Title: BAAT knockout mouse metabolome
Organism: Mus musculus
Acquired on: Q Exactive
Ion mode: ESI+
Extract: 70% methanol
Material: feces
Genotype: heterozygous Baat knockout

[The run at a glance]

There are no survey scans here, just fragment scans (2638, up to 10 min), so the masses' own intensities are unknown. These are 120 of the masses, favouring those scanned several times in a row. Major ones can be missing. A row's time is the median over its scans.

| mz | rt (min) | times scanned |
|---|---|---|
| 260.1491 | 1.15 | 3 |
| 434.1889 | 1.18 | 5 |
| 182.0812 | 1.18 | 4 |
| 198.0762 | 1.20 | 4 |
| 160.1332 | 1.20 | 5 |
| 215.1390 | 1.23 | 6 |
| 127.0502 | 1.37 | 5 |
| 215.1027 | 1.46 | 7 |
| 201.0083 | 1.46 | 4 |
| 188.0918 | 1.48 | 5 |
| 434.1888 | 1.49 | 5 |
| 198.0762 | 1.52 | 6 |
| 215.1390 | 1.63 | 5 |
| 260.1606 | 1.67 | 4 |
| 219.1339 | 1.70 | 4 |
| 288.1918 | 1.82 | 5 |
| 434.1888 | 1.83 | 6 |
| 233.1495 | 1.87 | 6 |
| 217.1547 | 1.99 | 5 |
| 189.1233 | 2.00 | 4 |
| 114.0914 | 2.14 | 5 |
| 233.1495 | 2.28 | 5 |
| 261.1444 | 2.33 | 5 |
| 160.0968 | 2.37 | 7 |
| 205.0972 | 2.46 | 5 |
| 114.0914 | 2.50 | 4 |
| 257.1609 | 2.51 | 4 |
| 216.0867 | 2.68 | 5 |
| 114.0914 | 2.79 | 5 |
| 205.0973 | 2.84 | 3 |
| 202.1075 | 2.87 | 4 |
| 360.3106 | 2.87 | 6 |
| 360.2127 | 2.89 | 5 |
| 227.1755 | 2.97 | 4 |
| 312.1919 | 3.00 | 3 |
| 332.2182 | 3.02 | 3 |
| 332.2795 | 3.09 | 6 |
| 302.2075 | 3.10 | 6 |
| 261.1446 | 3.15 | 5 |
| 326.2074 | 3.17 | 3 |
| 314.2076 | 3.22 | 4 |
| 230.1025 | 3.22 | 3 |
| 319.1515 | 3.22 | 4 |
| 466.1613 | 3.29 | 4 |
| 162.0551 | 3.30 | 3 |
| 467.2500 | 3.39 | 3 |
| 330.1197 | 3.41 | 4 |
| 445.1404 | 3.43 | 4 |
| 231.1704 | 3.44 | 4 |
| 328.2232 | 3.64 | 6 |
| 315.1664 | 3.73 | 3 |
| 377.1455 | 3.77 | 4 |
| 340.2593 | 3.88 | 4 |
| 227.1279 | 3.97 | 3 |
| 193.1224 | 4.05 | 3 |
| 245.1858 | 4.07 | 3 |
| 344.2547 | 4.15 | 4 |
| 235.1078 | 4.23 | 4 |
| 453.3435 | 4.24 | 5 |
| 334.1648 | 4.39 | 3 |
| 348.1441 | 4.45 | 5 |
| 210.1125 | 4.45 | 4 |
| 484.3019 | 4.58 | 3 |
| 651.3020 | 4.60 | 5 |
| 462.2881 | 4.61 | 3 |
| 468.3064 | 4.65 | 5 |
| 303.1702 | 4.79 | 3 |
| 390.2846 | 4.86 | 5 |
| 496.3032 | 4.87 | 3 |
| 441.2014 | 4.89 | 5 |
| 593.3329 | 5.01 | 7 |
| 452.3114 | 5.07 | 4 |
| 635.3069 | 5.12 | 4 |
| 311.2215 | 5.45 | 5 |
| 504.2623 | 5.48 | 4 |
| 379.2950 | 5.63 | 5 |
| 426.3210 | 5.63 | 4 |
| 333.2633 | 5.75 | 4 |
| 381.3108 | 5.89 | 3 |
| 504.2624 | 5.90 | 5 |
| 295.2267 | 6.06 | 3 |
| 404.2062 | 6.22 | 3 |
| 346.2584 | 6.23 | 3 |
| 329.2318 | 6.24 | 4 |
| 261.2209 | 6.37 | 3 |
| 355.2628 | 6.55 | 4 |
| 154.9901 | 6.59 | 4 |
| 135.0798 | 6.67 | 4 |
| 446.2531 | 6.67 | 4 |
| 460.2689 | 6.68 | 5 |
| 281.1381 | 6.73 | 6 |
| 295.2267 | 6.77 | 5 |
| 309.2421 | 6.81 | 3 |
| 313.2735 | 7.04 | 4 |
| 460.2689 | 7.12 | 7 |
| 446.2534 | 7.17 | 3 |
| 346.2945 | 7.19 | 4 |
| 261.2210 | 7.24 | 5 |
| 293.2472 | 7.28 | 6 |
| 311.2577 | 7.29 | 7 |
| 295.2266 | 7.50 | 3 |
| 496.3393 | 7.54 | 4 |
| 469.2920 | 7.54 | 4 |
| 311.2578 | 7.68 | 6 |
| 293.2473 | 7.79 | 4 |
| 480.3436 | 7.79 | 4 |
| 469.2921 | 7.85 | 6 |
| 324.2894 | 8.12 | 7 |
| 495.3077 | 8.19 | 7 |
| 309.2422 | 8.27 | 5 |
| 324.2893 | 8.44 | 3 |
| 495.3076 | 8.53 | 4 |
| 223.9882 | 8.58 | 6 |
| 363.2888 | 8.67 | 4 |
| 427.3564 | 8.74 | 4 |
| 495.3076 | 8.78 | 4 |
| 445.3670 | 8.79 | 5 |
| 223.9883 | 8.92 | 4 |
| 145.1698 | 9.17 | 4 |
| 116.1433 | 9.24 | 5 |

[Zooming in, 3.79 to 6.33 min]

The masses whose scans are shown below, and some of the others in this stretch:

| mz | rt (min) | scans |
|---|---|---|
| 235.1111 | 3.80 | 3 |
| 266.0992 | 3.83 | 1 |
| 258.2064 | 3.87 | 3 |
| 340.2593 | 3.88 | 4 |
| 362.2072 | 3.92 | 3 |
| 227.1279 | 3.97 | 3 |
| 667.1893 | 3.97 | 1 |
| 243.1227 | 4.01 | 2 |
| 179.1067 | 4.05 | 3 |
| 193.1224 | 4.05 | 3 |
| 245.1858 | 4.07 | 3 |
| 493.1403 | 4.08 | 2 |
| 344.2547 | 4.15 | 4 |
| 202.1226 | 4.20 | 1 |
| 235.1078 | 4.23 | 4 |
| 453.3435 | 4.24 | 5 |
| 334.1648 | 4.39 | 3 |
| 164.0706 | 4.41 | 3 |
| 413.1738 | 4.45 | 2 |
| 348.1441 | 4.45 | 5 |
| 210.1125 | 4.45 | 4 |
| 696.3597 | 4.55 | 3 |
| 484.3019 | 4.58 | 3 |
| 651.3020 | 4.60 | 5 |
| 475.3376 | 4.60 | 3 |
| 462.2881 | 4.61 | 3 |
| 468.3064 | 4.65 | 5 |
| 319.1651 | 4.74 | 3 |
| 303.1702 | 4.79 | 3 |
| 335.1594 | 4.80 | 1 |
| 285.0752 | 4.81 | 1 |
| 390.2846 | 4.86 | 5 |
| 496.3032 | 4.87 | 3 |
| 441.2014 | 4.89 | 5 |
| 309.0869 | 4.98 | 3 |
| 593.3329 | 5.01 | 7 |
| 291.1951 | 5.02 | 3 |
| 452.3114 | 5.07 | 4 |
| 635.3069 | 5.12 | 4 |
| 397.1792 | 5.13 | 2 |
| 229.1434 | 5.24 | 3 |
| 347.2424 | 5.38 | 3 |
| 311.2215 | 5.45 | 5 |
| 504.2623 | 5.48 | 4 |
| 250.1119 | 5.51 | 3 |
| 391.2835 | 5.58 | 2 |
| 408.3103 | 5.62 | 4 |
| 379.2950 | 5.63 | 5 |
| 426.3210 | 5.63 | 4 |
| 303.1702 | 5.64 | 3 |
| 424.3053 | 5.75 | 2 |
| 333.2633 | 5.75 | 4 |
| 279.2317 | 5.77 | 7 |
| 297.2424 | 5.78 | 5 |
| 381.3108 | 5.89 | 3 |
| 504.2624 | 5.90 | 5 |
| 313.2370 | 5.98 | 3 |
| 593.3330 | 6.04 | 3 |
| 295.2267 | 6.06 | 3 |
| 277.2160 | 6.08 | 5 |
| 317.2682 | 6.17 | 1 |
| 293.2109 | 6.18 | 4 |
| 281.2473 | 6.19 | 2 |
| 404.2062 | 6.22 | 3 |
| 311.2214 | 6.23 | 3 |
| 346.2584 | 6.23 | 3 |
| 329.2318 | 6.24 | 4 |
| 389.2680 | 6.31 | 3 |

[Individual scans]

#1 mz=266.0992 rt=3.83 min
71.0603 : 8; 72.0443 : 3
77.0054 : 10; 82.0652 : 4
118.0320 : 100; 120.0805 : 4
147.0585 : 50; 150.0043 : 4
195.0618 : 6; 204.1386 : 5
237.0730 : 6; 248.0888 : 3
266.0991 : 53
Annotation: Assigned product ions: 147.0585 C5H11N2OS+, 118.0320 C4H8NOS+, 77.0054 C2H5OS+, 71.0603 C3H7N2+. C9H20N3O2S2+; most likely C9H19N3O2S2 as [M+H]+. No structure assigned. Confidence 0.95.
Candidates for C9H19N3O2S2 [M+H]+, with the chance of each: CC(=O)NCCSSCCNC(=O)CCN (in silico) 21% | something else 79%

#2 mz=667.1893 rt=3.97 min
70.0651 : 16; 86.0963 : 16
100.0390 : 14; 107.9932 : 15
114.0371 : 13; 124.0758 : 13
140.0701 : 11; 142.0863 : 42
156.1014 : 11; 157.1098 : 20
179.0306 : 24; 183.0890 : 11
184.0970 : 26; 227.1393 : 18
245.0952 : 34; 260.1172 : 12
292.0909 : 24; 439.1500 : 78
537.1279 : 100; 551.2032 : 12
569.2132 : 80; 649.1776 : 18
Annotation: Peaks explained: 649.1776 C30H27F2N8O5S+, 569.2132 C30H29N6O6+, 142.0863 C7H12NO2+. Ion C30H29F2N8O6S+; neutral C30H28F2N8O6S, RDBE 20; structure open.

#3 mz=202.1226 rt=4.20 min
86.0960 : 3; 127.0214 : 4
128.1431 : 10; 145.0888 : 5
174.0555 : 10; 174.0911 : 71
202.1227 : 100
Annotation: Composition C13H16NO+; not identified further. May be an in-source fragment. Confidence 0.99.

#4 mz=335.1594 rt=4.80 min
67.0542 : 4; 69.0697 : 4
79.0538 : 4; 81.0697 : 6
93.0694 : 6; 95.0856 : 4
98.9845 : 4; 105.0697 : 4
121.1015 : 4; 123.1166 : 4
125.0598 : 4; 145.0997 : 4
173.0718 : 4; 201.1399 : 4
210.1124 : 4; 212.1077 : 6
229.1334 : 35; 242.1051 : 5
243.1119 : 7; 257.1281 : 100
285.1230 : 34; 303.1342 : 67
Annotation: Assigned product ions: 303.1342 C16H19N2O4+, 257.1281 C15H17N2O2+, 229.1334 C14H17N2O+. C17H23N2O5+; most likely C17H22N2O5 as [M+H]+. No structure assigned. Confidence 0.95.

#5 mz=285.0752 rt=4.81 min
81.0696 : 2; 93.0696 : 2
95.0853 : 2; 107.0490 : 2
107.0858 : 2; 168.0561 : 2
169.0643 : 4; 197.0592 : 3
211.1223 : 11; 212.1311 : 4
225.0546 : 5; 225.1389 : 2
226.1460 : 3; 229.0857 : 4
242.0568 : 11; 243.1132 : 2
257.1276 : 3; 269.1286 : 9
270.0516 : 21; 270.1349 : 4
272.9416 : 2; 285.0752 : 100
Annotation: Fragments: 229.0857 C14H13O3+, 225.0546 C14H9O3+, 169.0643 C12H9O+. Composition C16H13O5+; not identified further. Confidence 0.99.

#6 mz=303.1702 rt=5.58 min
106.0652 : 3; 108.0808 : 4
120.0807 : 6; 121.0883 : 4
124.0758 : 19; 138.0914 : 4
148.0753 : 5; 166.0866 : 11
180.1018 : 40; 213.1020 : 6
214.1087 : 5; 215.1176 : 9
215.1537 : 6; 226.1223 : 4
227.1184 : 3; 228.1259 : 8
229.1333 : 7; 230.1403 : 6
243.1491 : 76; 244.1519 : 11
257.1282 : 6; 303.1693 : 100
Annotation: Assigned product ions: 243.1491 C15H19N2O+, 229.1333 C14H17N2O+, 215.1176 C13H15N2O+, 180.1018 C10H14NO2+, 166.0866 C9H12NO2+, 124.0758 C7H10NO+. Composition C17H23N2O3+; not identified further. Confidence 0.96.

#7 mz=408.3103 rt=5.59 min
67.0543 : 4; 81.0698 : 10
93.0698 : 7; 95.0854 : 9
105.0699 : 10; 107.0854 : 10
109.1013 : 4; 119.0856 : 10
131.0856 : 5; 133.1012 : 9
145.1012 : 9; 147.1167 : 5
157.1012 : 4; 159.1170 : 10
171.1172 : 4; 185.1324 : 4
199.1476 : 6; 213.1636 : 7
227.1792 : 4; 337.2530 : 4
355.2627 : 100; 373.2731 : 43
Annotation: Composition C24H42NO4+; not identified further. Confidence 1.00. Class: Steroids and steroid derivatives.

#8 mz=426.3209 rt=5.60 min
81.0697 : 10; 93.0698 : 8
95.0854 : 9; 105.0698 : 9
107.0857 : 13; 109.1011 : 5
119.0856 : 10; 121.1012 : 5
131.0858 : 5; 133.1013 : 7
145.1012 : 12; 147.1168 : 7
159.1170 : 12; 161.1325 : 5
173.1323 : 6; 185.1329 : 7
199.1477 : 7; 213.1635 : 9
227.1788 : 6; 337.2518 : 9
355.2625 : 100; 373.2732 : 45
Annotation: Peaks explained: 373.2732 C24H37O3+, 355.2625 C24H35O2+, 159.1170 C12H15+, 145.1012 C11H13+, 107.0857 C8H11+, 81.0697 C6H9+. Level 2: cholic acid | C24H40O5 | [M+NH4]+ | CC(CCC(=O)O)C1CCC2C3C(O)CC4CC(O)CCC4(C)C3CC(O)C12C No standard was run, so an isomer is possible.

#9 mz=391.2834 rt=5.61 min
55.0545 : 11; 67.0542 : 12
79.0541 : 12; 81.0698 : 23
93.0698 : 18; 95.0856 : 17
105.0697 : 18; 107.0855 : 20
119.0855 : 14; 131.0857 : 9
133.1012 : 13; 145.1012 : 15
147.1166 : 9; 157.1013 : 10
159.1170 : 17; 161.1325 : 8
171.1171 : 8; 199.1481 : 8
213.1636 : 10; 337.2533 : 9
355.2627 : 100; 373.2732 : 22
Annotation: Losses: H2O (water) to 373.2732, H4O2 (two waters) to 355.2627. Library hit: cholic acid; C24H40O5; [M+H-H2O]+; CC(CCC(=O)O)C1CCC2C3C(O)CC4CC(O)CCC4(C)C3CC(O)C12C.

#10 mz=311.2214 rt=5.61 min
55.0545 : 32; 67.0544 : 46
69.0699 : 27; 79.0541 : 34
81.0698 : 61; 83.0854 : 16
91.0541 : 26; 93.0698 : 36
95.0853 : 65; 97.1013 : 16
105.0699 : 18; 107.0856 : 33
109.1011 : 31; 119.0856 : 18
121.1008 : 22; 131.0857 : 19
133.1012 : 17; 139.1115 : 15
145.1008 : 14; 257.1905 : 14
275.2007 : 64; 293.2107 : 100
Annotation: Fragments: 293.2107 C18H29O3+, 275.2007 C18H27O2+, 95.0853 C7H11+, 81.0698 C6H9+. Composition C18H31O4+; not identified further. Confidence 1.00.

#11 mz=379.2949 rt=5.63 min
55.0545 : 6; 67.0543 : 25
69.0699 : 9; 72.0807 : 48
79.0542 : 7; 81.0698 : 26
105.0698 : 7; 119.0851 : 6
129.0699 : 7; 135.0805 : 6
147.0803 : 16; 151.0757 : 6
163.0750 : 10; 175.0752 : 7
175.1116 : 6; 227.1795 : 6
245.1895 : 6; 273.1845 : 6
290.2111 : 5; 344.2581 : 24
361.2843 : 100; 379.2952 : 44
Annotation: Assigned product ions: 361.2843 C22H37N2O2+, 81.0698 C6H9+, 72.0807 C4H10N+. C22H39N2O3+; most likely C22H38N2O3 as [M+H]+. No structure assigned. Confidence 0.74.

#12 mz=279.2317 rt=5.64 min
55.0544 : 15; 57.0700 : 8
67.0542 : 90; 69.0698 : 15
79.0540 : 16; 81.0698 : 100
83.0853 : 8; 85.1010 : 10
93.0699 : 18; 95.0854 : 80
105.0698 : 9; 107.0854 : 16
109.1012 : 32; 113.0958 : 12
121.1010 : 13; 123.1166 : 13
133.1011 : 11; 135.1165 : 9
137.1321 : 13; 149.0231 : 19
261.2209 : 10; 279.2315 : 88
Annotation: Assigned product ions: 109.1012 C8H13+, 95.0854 C7H11+, 81.0698 C6H9+, 67.0542 C5H7+. Composition C18H31O2+; not identified further. Confidence 1.00.

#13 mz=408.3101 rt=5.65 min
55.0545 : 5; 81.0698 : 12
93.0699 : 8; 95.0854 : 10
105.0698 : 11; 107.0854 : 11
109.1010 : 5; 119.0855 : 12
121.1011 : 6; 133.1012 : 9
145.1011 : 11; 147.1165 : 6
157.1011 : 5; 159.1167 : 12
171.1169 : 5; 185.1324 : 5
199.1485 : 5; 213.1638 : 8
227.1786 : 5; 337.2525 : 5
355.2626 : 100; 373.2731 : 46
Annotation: Peaks explained: 373.2731 C24H37O3+, 355.2626 C24H35O2+. Composition C24H42NO4+; not identified further. Confidence 1.00.

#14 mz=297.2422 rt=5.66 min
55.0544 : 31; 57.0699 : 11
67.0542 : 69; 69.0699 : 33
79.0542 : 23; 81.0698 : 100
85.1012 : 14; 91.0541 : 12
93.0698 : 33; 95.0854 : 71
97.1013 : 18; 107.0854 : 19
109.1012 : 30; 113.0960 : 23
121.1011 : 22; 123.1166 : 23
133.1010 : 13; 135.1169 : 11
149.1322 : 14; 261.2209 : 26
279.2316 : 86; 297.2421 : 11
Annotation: Peaks explained: 279.2316 C18H31O2+, 95.0854 C7H11+, 81.0698 C6H9+. Composition C18H33O3+; not identified further. Confidence 1.00.

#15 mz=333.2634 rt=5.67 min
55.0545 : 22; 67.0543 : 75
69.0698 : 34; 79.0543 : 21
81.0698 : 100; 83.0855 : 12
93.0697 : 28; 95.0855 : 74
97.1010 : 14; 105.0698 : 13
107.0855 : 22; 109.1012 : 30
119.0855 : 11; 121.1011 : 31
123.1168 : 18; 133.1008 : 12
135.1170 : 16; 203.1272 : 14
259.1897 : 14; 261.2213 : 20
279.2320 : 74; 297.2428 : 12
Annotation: Fragment formulas: 81.0698 C6H9+, 67.0543 C5H7+. C18H37O5+; most likely C18H36O5 as [M+H]+. No structure assigned. Confidence 0.97. Class: Fatty Acyls.
Candidates for C18H36O5 [M+H]+, with the chance of each: CCCCCC(O)C(O)CC(O)CCCCCCCCC(=O)O (in silico) 5% | 9,10,13-trihydroxystearic acid, CCCCCC(O)CCC(O)C(O)CCCCCCCC(=O)O 4% | 9,12,13-trihydroxyoctadecanoic acid, CCCCCC(O)C(O)CCC(O)CCCCCCCC(=O)O (in silico) 3% | something else 88%

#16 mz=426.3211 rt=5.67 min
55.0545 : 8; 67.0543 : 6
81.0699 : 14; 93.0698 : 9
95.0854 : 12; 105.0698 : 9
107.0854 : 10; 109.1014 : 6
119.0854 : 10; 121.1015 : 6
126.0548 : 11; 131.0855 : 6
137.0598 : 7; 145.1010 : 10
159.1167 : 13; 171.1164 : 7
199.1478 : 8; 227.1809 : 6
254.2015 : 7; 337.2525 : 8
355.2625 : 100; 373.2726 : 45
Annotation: Peaks explained: 373.2726 C24H37O3+, 355.2625 C24H35O2+, 81.0699 C6H9+. Neutral formula C24H40O5 ([M+NH4]+); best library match cholic acid, SMILES CC(CCC(=O)O)C1CCC2C3C(O)CC4CC(O)CCC4(C)C3CC(O)C12C. Isomers are not excluded.

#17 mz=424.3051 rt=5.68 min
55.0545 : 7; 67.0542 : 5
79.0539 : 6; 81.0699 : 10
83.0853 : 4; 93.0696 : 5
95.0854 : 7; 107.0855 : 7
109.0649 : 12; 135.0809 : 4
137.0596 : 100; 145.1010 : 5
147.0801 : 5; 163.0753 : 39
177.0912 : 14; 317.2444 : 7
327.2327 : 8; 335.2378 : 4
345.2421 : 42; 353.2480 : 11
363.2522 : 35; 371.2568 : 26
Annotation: Assigned ions: 345.2421 C22H33O3+, 163.0753 C10H11O2+, 137.0596 C8H9O2+. Tentative composition C24H42NO5+. Confidence 0.69.

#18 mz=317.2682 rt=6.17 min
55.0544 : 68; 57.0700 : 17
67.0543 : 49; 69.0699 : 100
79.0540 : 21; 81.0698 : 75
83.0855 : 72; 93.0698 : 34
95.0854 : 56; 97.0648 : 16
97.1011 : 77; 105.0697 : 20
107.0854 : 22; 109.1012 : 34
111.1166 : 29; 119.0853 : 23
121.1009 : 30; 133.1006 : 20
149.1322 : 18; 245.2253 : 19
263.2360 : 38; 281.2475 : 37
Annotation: Assigned product ions: 97.1011 C7H13+, 69.0699 C5H9+. Level 3: C18H36O4 | [M+H]+ | 9,10-Dihydroxystearic acid or isomer | CCCCCCCCC(O)C(O)CCCCCCCC(=O)O Chain isomers are possible.

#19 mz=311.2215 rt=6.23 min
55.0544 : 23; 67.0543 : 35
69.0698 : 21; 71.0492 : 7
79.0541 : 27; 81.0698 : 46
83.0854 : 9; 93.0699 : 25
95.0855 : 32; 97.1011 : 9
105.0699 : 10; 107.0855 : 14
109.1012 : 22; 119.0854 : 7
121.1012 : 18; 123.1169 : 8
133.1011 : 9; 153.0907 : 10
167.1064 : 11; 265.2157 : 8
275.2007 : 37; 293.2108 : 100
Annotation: Assigned ions: 293.2108 C18H29O3+, 275.2007 C18H27O2+, 81.0698 C6H9+. Composition C18H31O4+; not identified further. Confidence 1.00.

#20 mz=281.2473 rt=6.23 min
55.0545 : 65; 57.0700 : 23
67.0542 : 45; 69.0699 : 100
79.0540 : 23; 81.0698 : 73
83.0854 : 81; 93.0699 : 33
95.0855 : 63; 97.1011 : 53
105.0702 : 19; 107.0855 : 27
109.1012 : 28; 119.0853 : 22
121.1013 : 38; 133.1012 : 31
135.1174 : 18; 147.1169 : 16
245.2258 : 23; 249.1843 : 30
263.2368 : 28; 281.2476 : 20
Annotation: Comes out with scan 18, and together they fit one molecule, C18H36O4, as [M+H]+ there and [M+H-2H2O]+ here. That would make the ion C18H33O2+.

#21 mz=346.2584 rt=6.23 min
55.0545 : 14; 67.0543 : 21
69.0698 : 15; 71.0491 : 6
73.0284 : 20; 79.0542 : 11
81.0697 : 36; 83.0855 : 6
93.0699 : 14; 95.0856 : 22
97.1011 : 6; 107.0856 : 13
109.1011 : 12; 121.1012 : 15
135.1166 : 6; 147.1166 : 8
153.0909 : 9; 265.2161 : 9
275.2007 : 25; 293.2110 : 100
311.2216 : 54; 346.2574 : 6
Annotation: Assigned ions: 311.2216 C18H31O4+, 293.2110 C18H29O3+, 275.2007 C18H27O2+, 95.0856 C7H11+, 81.0697 C6H9+, 67.0543 C5H7+. C18H36NO5+; most likely C18H32O5 as [M+NH4]+. No structure assigned. Confidence 0.96.

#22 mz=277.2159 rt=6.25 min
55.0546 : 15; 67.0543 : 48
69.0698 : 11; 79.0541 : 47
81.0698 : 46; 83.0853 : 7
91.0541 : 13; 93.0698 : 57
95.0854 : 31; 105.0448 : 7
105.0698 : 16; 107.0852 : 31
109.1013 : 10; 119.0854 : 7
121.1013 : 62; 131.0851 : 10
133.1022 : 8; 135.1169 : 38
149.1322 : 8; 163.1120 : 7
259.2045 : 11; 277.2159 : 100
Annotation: Assigned product ions: 135.1169 C10H15+, 121.1013 C9H13+, 93.0698 C7H9+, 81.0698 C6H9+, 79.0541 C6H7+, 67.0543 C5H7+. Composition C18H29O2+; not identified further. Confidence 1.00.

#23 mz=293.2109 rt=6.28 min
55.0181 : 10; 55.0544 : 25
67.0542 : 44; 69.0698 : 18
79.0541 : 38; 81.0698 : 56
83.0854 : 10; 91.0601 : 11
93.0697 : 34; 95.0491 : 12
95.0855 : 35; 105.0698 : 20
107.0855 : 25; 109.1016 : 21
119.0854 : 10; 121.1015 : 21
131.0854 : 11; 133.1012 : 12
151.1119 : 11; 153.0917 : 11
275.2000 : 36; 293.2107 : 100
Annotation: Peaks explained: 275.2000 C18H27O2+, 95.0855 C7H11+, 93.0697 C7H9+, 81.0698 C6H9+, 79.0541 C6H7+, 67.0542 C5H7+. Composition C18H29O3+; not identified further. May be an in-source fragment. Confidence 1.00.

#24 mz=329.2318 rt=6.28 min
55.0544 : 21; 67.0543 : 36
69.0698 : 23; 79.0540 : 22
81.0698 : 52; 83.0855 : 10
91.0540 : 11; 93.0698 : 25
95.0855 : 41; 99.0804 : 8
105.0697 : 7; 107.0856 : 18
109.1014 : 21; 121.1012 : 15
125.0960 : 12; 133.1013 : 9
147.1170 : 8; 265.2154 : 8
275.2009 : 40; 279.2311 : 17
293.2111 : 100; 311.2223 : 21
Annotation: Comes out with scan 21, and the two masses fit one molecule, C18H32O5, as [M+NH4]+ there and [M+H]+ here. The ion is then C18H33O5+.

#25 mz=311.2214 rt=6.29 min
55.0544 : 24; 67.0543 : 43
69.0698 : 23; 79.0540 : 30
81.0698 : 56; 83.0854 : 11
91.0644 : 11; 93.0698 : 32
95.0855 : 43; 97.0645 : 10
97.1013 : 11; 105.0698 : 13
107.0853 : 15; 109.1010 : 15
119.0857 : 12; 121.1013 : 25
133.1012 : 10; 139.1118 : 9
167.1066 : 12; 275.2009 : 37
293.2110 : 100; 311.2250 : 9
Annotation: Comes out with scan 21, and the two masses fit one molecule, C18H32O5, as [M+NH4]+ there and [M+H-H2O]+ here. So this ion is probably C18H31O4+.

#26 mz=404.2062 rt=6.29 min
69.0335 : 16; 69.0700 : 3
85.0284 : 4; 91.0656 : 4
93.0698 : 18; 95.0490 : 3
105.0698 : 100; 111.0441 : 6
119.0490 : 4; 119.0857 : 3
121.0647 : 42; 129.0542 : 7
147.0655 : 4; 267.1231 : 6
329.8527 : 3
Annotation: Peaks explained: 121.0647 C8H9O+, 105.0698 C8H9+, 93.0698 C7H9+. C22H30NO6+; most likely C22H26O6 as [M+NH4]+. No structure assigned. Confidence 0.96.
Candidates for C22H26O6 [M+NH4]+, with the chance of each: Cc1ccc(C2OC3COC(c4ccc(C)cc4)OC3C(C(O)CO)O2)cc1 47% | Cc1ccc(C2OCC(C(O)C(O)C3COC(c4ccc(C)cc4)O3)O2)cc1 9% | Cc1ccccc1C1OC2COC(c3ccccc3C)OC2C(C(O)CO)O1 4% | Cc1ccc(C2OCC(C3OC(c4ccc(C)cc4)OC3C(O)CO)O2)cc1 3% | something else 37%

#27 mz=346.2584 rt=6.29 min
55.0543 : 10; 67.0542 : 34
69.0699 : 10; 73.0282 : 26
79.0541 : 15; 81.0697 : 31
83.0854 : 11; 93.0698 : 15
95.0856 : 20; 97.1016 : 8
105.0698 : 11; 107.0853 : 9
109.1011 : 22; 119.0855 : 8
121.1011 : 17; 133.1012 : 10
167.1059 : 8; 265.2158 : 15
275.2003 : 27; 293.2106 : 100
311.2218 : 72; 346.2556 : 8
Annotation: Composition C18H36NO5+; not identified further. Confidence 1.00.

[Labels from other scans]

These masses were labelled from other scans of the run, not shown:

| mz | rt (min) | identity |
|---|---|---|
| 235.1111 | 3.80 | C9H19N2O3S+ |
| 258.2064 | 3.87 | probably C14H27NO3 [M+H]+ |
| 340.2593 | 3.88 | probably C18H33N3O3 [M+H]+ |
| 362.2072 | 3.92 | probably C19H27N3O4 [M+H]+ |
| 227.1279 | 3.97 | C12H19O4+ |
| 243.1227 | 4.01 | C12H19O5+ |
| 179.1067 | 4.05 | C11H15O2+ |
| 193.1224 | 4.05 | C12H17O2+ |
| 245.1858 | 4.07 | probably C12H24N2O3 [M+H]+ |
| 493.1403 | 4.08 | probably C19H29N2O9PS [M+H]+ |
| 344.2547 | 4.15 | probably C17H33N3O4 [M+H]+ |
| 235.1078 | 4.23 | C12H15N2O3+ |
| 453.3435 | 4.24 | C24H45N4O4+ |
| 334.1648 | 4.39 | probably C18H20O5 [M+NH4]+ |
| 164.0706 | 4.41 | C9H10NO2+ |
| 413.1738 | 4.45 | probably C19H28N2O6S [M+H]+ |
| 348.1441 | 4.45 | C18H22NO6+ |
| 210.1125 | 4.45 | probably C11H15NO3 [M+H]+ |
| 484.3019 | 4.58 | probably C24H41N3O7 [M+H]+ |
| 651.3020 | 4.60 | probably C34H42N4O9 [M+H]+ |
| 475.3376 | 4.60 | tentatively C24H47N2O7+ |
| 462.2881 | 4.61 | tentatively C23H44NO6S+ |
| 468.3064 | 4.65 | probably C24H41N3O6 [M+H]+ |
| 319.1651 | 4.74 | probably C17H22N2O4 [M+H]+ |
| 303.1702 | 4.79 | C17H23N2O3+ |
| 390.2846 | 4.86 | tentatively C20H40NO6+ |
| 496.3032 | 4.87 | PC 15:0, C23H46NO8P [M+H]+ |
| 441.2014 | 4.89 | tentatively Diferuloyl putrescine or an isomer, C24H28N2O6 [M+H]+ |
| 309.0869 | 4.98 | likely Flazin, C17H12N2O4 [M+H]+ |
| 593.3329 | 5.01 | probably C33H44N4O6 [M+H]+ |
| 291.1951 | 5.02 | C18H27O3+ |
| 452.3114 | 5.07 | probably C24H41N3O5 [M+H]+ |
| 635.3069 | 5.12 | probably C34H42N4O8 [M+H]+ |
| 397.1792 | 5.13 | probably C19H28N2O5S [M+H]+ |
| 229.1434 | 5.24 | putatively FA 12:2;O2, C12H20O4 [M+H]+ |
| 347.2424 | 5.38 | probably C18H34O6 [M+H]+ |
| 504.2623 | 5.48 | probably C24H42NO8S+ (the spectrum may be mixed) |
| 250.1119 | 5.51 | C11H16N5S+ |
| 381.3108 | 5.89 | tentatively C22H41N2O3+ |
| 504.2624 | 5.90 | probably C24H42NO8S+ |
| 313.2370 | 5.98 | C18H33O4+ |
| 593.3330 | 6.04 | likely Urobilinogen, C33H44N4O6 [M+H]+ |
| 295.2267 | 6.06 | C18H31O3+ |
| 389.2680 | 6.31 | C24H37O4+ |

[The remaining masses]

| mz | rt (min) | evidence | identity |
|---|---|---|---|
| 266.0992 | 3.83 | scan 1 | probably C9H19N3O2S2 [M+H]+ |
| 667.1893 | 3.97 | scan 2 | C30H29F2N8O6S+ |
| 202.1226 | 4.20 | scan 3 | C13H16NO+ |
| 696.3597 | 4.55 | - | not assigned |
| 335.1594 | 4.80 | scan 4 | probably C17H22N2O5 [M+H]+ |
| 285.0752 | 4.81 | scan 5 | C16H13O5+ |
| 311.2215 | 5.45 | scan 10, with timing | probably [M+H-2H2O]+ of the molecule that gives 347.2424 (C18H34O6) |
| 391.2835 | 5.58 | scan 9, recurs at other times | putatively cholic acid, C24H40O5 [M+H-H2O]+ (perhaps background, or a peak's tail) |
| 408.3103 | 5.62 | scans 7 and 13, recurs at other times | C24H42NO4+ (perhaps background, or a peak's tail) |
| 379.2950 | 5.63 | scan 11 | probably C22H38N2O3 [M+H]+ |
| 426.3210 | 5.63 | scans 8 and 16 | putatively cholic acid, C24H40O5 [M+NH4]+ |
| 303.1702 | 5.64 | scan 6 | C17H23N2O3+ |
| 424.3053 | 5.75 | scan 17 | tentatively C24H42NO5+ |
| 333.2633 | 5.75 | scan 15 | probably C18H36O5 [M+H]+ |
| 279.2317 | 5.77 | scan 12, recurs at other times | C18H31O2+ (perhaps background, or a peak's tail) |
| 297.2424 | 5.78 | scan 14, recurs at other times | C18H33O3+ (perhaps background, or a peak's tail) |
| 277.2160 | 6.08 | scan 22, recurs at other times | C18H29O2+ (perhaps background, or a peak's tail) |
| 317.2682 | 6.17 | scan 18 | tentatively 9,10-Dihydroxystearic acid or an isomer, C18H36O4 [M+H]+ |
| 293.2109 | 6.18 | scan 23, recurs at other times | C18H29O3+ (perhaps background, or a peak's tail) |
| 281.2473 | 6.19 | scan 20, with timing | probably [M+H-2H2O]+ of the molecule that gives 317.2682 (tentatively 9,10-Dihydroxystearic acid or an isomer) |
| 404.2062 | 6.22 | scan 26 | probably C22H26O6 [M+NH4]+ |
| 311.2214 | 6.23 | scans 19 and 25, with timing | probably [M+H-H2O]+ of the molecule that gives 346.2584 (C18H32O5) |
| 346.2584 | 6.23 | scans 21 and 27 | probably C18H32O5 [M+NH4]+ |
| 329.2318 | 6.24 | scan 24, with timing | probably [M+H]+ of the molecule that gives 346.2584 (C18H32O5) |

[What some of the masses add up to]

- At 5.38 min, 2 masses probably come from one molecule, C18H34O6: 347.2424 [M+H]+ and 311.2215 [M+H-2H2O]+.
- At 6.17 min, 2 masses probably come from one molecule, tentatively 9,10-Dihydroxystearic acid or an isomer (C18H36O4): 317.2682 [M+H]+ and 281.2473 [M+H-2H2O]+.
- At 6.23 min, 3 masses probably come from one molecule, C18H32O5: 346.2584 [M+NH4]+, 329.2318 [M+H]+ and 311.2214 [M+H-H2O]+.